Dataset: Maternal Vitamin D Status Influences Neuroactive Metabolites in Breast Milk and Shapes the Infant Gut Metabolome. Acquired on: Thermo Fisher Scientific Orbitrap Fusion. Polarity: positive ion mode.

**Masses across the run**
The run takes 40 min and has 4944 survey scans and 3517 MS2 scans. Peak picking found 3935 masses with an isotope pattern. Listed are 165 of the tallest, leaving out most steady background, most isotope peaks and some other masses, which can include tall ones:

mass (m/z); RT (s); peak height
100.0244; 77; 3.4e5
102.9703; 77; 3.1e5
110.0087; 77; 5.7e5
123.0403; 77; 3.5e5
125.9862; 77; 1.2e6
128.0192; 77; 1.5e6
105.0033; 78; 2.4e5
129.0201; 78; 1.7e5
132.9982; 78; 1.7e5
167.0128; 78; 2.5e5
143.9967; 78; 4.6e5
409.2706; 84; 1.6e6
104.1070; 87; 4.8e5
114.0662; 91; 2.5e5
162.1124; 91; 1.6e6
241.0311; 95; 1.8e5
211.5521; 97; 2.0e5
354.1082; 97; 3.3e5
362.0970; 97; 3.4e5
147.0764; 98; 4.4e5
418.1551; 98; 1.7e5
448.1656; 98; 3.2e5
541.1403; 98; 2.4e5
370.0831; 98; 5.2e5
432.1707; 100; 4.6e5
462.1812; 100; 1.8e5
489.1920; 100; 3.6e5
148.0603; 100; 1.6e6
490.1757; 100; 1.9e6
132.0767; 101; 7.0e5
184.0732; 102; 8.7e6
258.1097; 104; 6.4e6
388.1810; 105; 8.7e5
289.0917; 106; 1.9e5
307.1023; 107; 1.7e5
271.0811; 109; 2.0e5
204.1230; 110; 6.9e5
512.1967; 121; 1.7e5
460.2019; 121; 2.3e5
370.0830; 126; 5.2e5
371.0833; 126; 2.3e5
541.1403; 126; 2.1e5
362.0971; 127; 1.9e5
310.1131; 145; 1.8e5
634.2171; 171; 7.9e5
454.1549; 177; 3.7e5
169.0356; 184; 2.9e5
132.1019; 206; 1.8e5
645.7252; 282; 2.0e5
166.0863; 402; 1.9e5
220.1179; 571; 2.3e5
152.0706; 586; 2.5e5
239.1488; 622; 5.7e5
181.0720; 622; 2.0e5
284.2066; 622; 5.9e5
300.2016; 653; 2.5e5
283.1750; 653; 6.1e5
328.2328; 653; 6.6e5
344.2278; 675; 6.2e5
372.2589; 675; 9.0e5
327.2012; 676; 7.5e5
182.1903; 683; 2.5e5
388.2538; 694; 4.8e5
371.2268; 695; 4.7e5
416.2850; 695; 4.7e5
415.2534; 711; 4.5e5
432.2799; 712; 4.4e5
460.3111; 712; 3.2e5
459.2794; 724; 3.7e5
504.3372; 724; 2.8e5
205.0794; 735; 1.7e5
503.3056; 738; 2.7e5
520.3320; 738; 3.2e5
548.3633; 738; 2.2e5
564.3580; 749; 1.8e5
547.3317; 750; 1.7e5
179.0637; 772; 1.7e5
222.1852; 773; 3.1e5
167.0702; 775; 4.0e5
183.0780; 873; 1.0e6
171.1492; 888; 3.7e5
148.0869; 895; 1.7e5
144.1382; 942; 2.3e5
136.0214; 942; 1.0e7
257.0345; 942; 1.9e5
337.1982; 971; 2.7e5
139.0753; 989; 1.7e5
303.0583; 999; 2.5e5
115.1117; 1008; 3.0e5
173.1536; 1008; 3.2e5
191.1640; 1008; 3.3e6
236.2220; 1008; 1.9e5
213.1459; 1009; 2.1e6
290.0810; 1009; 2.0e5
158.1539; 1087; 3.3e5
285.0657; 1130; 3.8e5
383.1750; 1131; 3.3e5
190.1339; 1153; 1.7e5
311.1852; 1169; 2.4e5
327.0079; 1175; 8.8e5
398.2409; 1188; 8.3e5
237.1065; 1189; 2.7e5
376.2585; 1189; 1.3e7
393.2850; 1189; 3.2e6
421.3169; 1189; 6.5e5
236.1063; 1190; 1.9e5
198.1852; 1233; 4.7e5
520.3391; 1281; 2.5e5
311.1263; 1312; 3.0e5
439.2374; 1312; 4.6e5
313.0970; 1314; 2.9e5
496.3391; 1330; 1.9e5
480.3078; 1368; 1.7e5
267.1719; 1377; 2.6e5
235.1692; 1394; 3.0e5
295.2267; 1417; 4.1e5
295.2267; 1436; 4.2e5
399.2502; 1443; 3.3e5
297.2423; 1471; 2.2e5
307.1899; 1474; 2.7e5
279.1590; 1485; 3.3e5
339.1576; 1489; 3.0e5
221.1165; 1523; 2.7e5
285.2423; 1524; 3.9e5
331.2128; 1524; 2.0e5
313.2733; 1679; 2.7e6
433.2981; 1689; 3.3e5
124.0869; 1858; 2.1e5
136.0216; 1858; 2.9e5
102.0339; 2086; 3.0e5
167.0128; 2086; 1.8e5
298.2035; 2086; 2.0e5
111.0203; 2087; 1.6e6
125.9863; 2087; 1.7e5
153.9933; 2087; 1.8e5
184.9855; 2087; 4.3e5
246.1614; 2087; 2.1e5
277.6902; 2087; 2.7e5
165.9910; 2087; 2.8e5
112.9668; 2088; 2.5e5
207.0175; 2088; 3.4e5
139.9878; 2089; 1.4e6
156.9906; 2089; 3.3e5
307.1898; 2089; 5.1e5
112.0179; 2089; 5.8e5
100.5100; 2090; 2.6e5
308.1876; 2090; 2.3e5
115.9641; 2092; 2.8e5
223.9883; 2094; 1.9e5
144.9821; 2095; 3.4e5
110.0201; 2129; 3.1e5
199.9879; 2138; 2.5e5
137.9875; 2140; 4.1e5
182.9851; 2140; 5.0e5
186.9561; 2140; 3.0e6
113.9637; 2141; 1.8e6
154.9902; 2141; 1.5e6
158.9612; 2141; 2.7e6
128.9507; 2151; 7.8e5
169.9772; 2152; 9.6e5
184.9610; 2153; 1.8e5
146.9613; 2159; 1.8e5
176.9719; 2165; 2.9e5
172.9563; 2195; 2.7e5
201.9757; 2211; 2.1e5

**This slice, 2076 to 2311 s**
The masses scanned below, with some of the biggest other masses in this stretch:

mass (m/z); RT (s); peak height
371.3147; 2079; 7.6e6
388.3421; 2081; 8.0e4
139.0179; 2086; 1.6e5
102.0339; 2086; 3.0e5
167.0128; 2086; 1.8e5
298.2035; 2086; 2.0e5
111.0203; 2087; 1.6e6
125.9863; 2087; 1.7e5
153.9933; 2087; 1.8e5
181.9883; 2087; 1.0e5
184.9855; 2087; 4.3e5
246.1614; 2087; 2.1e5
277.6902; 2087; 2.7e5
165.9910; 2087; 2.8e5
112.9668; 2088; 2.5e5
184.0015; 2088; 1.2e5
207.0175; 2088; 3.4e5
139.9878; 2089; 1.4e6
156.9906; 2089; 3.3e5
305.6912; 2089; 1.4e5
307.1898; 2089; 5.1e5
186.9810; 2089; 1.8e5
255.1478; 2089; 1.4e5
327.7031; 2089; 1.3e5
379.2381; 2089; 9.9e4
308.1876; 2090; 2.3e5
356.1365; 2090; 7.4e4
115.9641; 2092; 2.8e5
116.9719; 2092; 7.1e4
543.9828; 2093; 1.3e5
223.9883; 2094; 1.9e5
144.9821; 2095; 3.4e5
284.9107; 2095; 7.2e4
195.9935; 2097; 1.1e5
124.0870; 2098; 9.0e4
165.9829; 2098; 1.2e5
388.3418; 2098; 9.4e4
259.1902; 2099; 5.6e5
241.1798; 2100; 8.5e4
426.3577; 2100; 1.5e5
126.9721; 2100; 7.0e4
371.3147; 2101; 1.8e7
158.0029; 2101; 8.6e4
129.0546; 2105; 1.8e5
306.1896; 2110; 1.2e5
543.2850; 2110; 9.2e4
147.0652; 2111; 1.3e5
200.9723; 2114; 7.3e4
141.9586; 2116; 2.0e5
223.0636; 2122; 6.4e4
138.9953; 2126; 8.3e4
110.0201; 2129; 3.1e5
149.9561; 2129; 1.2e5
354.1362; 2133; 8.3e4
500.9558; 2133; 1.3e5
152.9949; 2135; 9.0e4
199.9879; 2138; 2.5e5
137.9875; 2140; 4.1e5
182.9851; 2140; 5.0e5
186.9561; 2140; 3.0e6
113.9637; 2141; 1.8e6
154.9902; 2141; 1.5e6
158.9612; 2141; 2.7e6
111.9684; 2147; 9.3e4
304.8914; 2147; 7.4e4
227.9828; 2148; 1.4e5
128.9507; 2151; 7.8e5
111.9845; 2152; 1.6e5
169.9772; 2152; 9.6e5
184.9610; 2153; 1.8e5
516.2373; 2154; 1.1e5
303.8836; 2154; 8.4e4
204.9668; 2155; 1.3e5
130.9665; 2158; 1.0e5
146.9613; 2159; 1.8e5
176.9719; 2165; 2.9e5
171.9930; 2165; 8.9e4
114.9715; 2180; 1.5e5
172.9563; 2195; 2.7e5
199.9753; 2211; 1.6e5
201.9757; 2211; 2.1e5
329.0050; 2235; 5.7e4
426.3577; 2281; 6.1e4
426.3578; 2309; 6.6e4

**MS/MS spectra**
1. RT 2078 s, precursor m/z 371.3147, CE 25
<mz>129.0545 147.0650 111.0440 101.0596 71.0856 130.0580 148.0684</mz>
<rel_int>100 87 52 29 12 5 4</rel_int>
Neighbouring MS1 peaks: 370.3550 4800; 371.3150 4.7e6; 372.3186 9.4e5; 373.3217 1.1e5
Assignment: [M+H]+, C22H42O4, CCCCC(CC)COC(=O)CCCCC(=O)OCC(CC)CCCC, Di(2-ethylhexyl) adipate [level 2].
Peak assignments: 147.0650 C6H11O4+; 129.0545 C6H9O3+; 111.0440 C6H7O2+; 101.0596 C5H9O2+; 71.0856 C5H11+

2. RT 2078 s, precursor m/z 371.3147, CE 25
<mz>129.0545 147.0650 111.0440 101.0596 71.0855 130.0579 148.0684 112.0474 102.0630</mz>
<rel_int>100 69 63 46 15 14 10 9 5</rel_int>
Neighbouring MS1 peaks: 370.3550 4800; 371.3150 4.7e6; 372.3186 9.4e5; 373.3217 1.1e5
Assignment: [M+H]+ of Di(2-ethylhexyl) adipate (C22H42O4); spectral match. C(CC)(CCCC)COC(=O)CCCCC(=O)OCC(CC)CCCC.
Peak assignments: 147.0650 C6H11O4+; 129.0545 C6H9O3+; 111.0440 C6H7O2+; 101.0596 C5H9O2+; 71.0855 C5H11+

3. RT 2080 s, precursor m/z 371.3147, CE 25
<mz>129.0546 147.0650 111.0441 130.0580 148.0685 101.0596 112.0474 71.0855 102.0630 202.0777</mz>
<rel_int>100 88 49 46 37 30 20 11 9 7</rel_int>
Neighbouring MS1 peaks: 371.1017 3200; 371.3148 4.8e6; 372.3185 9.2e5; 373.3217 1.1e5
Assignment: Formula C22H42O4, ion [M+H]+. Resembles Di(2-ethylhexyl) adipate (CCCCC(CC)COC(=O)CCCCC(=O)OCC(CC)CCCC) but not peak for peak; possibly an isomer.
Peak assignments: 147.0650 C6H11O4+; 129.0546 C6H9O3+; 111.0441 C6H7O2+; 101.0596 C5H9O2+; 71.0855 C5H11+

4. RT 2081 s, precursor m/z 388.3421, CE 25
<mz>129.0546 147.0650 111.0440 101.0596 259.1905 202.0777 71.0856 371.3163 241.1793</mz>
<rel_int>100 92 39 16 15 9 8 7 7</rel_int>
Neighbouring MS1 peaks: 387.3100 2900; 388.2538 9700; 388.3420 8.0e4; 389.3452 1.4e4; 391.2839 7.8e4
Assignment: [M+NH4]+ of C22H42O4: Di(2-ethylhexyl) adipate, CCCCC(CC)COC(=O)CCCCC(=O)OCC(CC)CCCC, or an isomer much like it. Estimated probability 0.94.
Peak assignments: 371.3163 C22H43O4+ loss of NH3; 259.1905 C14H27O4+ loss of C8H19N; 147.0650 C6H11O4+; 129.0546 C6H9O3+; 111.0440 C6H7O2+; 101.0596 C5H9O2+; 71.0856 C5H11+
Structure candidates for C22H42O4 [M+NH4]+, most likely first: 0.46 Di(2-ethylhexyl) adipate, CCCCC(CC)COC(=O)CCCCC(=O)OCC(CC)CCCC; 0.54 none of these

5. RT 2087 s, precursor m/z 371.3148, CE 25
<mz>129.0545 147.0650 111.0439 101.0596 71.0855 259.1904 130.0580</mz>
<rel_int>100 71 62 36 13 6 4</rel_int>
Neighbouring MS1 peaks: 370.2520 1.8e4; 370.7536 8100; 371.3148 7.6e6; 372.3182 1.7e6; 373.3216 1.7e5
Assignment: [M+H]+, C22H42O4, C(CCCC(=O)OCC(CC)CCCC)C(=O)OCC(CC)CCCC, Di(2-ethylhexyl) adipate [level 2].
Peak assignments: 259.1904 C14H27O4+ (piece *OC(=O)CCCCC(=O)OCC(CC)CCCC); 147.0650 C6H11O4+; 129.0545 C6H9O3+; 111.0439 C6H7O2+; 101.0596 C5H9O2+; 71.0855 C5H11+

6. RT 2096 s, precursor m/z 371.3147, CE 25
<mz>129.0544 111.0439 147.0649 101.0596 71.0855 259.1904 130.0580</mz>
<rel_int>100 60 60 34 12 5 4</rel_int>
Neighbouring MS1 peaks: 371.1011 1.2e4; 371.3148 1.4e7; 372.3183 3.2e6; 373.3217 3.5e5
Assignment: [M+H]+ of Di(2-ethylhexyl) adipate (C22H42O4); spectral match. CCCCC(CC)COC(=O)CCCCC(=O)OCC(CC)CCCC.
Peak assignments: 259.1904 C14H27O4+ (piece *OC(=O)CCCCC(=O)OCC(CC)CCCC); 147.0649 C6H11O4+; 129.0544 C6H9O3+; 111.0439 C6H7O2+; 101.0596 C5H9O2+; 71.0855 C5H11+

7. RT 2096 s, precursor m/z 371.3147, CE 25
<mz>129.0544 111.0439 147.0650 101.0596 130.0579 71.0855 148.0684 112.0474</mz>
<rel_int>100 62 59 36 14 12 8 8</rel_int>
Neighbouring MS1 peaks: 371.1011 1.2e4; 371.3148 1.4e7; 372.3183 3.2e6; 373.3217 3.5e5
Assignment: Neutral formula C22H42O4 ([M+H]+); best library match Di(2-ethylhexyl) adipate, SMILES CCCCC(CC)COC(=O)CCCCC(=O)OCC(CC)CCCC.
Peak assignments: 147.0650 C6H11O4+; 129.0544 C6H9O3+; 111.0439 C6H7O2+; 101.0596 C5H9O2+; 71.0855 C5H11+

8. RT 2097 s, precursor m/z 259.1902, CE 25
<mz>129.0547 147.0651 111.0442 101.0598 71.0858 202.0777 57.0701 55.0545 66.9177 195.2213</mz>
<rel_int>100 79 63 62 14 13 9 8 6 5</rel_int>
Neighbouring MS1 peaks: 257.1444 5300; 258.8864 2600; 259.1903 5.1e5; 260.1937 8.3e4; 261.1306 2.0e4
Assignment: Composition C14H27O4+; not identified further. Estimated probability 1.00.
Peak assignments: 147.0651 C6H11O4+ loss of C8H16; 129.0547 C6H9O3+ loss of C8H18O; 111.0442 C6H7O2+; 101.0598 C5H9O2+ loss of C9H18O2; 71.0858 C5H11+ loss of C9H16O4; 57.0701 C4H9+; 55.0545 C4H7+

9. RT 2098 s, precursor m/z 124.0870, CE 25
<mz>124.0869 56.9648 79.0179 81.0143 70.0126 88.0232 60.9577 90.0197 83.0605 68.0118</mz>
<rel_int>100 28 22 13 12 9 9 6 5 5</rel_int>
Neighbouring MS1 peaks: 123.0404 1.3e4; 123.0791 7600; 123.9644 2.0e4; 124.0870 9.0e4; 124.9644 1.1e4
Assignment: Ion formula probably C6H10N3+. A better scan would help confirm this.

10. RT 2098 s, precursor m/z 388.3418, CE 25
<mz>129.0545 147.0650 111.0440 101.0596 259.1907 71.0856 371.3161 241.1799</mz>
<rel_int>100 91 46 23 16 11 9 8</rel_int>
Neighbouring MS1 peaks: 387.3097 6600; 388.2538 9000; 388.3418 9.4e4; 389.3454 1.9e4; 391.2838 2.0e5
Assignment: [M+NH4]+ of C22H42O4: Di(2-ethylhexyl) adipate, CCCCC(CC)COC(=O)CCCCC(=O)OCC(CC)CCCC, or an isomer much like it. Estimated probability 0.94.
Peak assignments: 371.3161 C22H43O4+ loss of NH3; 259.1907 C14H27O4+ loss of C8H19N; 147.0650 C6H11O4+; 129.0545 C6H9O3+; 111.0440 C6H7O2+; 101.0596 C5H9O2+; 71.0856 C5H11+
Structure candidates for C22H42O4 [M+NH4]+, most likely first: 0.46 Di(2-ethylhexyl) adipate, CCCCC(CC)COC(=O)CCCCC(=O)OCC(CC)CCCC; 0.54 none of these

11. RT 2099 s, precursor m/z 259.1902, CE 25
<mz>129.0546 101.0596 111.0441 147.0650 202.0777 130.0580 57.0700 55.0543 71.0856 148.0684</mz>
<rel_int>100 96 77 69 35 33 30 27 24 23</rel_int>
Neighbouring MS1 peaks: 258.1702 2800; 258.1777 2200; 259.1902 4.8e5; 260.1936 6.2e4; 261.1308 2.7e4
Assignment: Composition C14H27O4+; not identified further. Estimated probability 1.00.
Peak assignments: 147.0650 C6H11O4+ loss of C8H16; 129.0546 C6H9O3+ loss of C8H18O; 111.0441 C6H7O2+; 101.0596 C5H9O2+ loss of C9H18O2; 71.0856 C5H11+ loss of C9H16O4; 57.0700 C4H9+; 55.0543 C4H7+

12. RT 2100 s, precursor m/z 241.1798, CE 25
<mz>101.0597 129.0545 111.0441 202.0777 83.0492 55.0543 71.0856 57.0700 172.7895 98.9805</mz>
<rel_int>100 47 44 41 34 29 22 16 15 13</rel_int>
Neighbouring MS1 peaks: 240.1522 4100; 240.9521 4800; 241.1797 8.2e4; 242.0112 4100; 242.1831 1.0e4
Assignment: Composition C14H25O3+; not identified further. Estimated probability 0.99.
Peak assignments: 129.0545 C6H9O3+ loss of C8H16; 111.0441 C6H7O2+ loss of C8H18O; 101.0597 C5H9O2+ loss of C9H16O; 83.0492 C5H7O+ loss of C9H18O2; 71.0856 C5H11+ loss of C9H14O3; 57.0700 C4H9+ loss of C10H16O3; 55.0543 C4H7+ loss of C10H18O3

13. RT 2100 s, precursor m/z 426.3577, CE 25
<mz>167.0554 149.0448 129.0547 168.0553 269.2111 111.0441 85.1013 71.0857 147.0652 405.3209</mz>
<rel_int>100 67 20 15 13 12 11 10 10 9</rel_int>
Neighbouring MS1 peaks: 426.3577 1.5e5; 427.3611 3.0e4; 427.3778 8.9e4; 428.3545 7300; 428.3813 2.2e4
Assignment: Reads as siloxane background ion. Estimated probability 0.95.

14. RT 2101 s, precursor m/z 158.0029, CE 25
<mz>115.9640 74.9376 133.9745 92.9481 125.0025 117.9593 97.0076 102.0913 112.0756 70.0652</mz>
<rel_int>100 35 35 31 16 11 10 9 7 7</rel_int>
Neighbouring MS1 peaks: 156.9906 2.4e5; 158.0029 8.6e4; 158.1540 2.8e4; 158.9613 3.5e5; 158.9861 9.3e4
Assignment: Reads as inorganic or metal-containing ion. Estimated probability 0.80.

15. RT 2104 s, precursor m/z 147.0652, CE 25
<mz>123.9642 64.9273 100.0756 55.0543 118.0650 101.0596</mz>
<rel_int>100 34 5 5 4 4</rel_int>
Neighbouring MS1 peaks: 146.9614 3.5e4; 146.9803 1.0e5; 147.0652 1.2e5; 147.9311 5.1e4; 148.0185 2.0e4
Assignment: Composition C6H11O4+; not identified further. Some main peaks are unassigned, so the spectrum may be mixed. The spectrum may be mixed.

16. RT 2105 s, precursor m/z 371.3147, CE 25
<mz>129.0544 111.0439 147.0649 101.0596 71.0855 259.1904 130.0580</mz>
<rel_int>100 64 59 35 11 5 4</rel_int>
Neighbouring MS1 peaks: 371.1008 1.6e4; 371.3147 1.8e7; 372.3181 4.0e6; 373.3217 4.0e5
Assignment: [M+H]+, C22H42O4, CCCCC(CC)COC(=O)CCCCC(=O)OCC(CC)CCCC, Di(2-ethylhexyl) adipate [level 2].
Peak assignments: 259.1904 C14H27O4+ (piece *OC(=O)CCCCC(=O)OCC(CC)CCCC); 147.0649 C6H11O4+; 129.0544 C6H9O3+; 111.0439 C6H7O2+; 101.0596 C5H9O2+; 71.0855 C5H11+

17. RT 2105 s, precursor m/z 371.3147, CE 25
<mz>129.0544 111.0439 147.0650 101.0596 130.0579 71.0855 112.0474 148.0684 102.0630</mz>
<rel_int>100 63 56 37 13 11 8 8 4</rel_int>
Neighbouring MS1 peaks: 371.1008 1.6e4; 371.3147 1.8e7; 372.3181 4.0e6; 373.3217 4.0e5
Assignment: Putatively Di(2-ethylhexyl) adipate (C22H42O4, [M+H]+): CCCCC(CC)COC(=O)CCCCC(=O)OCC(CC)CCCC.
Peak assignments: 147.0650 C6H11O4+; 129.0544 C6H9O3+; 111.0439 C6H7O2+; 101.0596 C5H9O2+; 71.0855 C5H11+

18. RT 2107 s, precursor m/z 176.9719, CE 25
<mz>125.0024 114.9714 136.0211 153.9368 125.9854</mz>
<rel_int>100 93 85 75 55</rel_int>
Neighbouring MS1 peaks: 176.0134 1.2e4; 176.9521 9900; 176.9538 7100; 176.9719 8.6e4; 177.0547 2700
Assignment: Reads as inorganic or metal-containing ion. A better scan would help confirm this. Estimated probability 0.78.

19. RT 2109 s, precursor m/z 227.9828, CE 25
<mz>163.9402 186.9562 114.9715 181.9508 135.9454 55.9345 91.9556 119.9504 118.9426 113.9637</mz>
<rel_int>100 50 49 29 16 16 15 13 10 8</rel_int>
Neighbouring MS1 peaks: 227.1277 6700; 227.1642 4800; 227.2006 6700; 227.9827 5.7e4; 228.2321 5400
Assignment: Reads as inorganic or metal-containing ion. Estimated probability 0.80.

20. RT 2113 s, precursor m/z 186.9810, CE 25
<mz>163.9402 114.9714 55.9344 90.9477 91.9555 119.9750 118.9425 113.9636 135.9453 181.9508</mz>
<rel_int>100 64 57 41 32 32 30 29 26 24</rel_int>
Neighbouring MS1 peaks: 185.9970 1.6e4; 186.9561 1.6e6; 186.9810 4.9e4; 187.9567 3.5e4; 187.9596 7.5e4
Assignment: Reads as inorganic or metal-containing ion. Estimated probability 0.80. The spectrum may be mixed.

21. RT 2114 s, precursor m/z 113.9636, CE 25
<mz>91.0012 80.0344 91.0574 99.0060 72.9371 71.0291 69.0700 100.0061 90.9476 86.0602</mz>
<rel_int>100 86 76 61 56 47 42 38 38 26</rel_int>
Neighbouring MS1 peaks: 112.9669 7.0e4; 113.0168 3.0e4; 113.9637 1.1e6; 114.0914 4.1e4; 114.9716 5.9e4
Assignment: No annotation.

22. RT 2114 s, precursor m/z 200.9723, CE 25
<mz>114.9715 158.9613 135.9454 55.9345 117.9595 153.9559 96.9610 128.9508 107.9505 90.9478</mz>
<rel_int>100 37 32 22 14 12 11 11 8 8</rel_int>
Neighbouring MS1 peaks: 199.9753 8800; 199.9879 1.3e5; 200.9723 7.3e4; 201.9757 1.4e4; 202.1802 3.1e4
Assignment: Reads as inorganic or metal-containing ion. Estimated probability 0.80.

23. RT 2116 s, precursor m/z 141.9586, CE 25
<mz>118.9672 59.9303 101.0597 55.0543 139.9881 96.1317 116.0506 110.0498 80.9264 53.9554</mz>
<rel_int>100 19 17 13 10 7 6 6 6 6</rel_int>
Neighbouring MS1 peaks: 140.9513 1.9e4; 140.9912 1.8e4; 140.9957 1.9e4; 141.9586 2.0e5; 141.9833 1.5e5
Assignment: Reads as inorganic or metal-containing ion. Estimated probability 0.80.

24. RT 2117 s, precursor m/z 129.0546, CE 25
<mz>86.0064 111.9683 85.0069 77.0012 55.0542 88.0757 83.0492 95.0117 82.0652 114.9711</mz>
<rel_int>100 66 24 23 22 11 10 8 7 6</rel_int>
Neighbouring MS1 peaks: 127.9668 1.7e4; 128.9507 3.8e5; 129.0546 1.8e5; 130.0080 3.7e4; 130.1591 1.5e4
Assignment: Ion formula probably C6H9O3+. May be an in-source fragment. Some main peaks are unassigned, so the spectrum may be mixed. The spectrum may be mixed.

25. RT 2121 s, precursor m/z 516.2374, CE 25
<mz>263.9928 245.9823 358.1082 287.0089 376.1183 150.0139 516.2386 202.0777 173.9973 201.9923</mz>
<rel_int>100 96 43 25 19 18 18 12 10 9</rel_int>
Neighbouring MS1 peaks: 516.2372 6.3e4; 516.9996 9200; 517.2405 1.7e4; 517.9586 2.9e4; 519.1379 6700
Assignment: Tentative formulas, best first: C23H38N3O8S+, score 0.25.

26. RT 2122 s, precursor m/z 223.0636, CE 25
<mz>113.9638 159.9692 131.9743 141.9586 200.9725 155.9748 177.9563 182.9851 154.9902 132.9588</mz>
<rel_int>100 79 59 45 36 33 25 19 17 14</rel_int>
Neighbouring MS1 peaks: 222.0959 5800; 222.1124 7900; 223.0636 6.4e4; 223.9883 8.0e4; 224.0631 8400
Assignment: Reads as inorganic or metal-containing ion. A better scan would help confirm this. Estimated probability 0.78.

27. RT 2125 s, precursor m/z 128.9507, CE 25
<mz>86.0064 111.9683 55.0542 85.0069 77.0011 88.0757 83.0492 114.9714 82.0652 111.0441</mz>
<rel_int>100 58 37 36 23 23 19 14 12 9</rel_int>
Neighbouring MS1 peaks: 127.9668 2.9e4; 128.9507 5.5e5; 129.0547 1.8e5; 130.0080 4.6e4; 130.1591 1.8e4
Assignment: Not annotated.

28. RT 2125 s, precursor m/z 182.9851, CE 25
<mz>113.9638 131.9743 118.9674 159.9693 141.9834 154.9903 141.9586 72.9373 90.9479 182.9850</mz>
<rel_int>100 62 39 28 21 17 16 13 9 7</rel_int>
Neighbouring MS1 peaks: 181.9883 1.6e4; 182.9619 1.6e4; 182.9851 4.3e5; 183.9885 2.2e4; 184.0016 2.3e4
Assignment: Reads as inorganic or metal-containing ion. Estimated probability 0.80.

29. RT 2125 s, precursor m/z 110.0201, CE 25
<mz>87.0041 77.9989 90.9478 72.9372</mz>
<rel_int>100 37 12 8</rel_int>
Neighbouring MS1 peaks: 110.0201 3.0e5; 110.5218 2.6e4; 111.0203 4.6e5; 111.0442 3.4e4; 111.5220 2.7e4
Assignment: Reads as inorganic or metal-containing ion. A better scan would help confirm this. Estimated probability 0.90.

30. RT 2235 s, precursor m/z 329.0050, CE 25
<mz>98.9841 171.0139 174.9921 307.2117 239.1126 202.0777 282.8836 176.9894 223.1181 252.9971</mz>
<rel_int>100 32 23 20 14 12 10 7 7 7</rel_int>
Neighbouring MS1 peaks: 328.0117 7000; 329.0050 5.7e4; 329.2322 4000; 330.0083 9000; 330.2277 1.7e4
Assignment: Ion formula probably C9H19Cl3O4P+. What was isolated is the M+2 isotope of that ion.

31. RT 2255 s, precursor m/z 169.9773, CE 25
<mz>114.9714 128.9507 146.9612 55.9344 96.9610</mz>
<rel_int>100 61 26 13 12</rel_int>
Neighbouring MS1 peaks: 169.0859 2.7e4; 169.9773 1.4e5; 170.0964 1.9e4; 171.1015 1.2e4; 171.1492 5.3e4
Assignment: Reads as inorganic or metal-containing ion. Estimated probability 0.80.

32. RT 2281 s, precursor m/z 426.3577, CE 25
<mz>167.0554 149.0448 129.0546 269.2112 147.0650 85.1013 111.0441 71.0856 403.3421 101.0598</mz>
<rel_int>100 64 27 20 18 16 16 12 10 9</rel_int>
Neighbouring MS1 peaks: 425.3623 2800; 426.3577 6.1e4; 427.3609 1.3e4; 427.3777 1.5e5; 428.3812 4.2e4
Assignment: Reads as siloxane background ion. Estimated probability 0.95.

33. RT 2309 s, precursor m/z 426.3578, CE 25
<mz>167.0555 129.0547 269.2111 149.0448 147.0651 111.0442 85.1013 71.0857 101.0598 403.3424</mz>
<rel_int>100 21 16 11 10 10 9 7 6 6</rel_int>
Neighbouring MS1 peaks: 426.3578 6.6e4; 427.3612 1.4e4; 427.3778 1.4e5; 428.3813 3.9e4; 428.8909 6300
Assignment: Reads as siloxane background ion. Estimated probability 0.95.

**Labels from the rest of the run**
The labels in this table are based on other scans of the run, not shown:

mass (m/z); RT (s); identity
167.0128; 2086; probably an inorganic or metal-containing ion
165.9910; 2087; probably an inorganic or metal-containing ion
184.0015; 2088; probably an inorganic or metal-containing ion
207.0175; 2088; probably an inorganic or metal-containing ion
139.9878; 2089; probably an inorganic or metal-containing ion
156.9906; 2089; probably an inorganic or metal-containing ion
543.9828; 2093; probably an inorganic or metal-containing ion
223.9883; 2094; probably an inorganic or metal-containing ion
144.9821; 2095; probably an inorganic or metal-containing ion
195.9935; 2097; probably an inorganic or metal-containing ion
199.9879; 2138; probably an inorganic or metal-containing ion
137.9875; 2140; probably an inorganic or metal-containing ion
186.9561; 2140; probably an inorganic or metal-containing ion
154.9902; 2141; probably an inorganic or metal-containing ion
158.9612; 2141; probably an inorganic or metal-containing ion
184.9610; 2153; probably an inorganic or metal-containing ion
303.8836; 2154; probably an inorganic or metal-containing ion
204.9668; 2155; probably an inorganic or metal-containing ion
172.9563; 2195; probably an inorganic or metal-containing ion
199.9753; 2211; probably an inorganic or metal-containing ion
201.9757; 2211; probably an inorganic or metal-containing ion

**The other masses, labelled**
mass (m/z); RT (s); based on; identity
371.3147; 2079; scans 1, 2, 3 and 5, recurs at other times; putatively Di(2-ethylhexyl) adipate, C22H42O4 [M+H]+, usually a lab contaminant (perhaps background, or a peak's tail)
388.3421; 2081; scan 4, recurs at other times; Di(2-ethylhexyl) adipate or an isomer, C22H42O4 [M+NH4]+, usually a lab contaminant (perhaps background, or a peak's tail)
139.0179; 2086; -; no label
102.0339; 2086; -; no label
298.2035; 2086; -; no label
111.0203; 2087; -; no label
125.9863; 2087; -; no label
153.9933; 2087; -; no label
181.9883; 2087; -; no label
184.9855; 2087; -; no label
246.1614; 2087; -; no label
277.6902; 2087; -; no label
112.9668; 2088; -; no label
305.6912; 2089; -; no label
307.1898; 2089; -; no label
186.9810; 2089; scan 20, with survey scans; probably an isotope peak of 184.9855
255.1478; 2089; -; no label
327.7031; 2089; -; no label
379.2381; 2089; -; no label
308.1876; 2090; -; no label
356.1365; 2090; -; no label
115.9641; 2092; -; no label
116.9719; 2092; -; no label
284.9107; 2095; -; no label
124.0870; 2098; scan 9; tentatively C6H10N3+
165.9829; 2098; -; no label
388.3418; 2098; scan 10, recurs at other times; Di(2-ethylhexyl) adipate or an isomer, C22H42O4 [M+NH4]+, usually a lab contaminant (perhaps background, or a peak's tail)
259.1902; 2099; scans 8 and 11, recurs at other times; C14H27O4+ (perhaps background, or a peak's tail)
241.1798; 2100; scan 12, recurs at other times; C14H25O3+ (perhaps background, or a peak's tail)
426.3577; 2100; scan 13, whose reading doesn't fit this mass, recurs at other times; no label (perhaps background, or a peak's tail)
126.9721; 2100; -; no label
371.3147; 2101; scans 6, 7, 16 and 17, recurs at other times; putatively Di(2-ethylhexyl) adipate, C22H42O4 [M+H]+, usually a lab contaminant (perhaps background, or a peak's tail)
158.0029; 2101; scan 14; probably an inorganic or metal-containing ion
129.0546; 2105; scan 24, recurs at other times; tentatively C6H9O3+ (the spectrum may be mixed) (perhaps background, or a peak's tail)
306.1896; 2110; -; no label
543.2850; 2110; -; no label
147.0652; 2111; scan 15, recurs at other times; probably C6H11O4+ (the spectrum may be mixed) (perhaps background, or a peak's tail)
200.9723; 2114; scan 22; probably an inorganic or metal-containing ion
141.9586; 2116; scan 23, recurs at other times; probably an inorganic or metal-containing ion (perhaps background, or a peak's tail)
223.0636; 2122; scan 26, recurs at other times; probably an inorganic or metal-containing ion (perhaps background, or a peak's tail)
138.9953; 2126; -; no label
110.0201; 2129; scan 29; probably an inorganic or metal-containing ion
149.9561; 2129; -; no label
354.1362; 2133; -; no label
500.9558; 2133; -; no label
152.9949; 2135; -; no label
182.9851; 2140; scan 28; probably an inorganic or metal-containing ion
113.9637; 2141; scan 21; no label
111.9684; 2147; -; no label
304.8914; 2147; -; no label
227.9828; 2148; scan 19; probably an inorganic or metal-containing ion
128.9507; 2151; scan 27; no label
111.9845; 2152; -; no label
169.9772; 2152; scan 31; probably an inorganic or metal-containing ion
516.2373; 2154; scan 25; no label
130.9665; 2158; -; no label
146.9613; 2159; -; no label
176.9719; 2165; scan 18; probably an inorganic or metal-containing ion
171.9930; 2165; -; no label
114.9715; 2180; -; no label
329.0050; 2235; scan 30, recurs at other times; perhaps an isotope peak of C9H19Cl3O4P+ (perhaps background, or a peak's tail)
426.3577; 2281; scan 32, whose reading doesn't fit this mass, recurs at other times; no label (perhaps background, or a peak's tail)
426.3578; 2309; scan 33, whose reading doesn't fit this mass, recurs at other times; no label (perhaps background, or a peak's tail)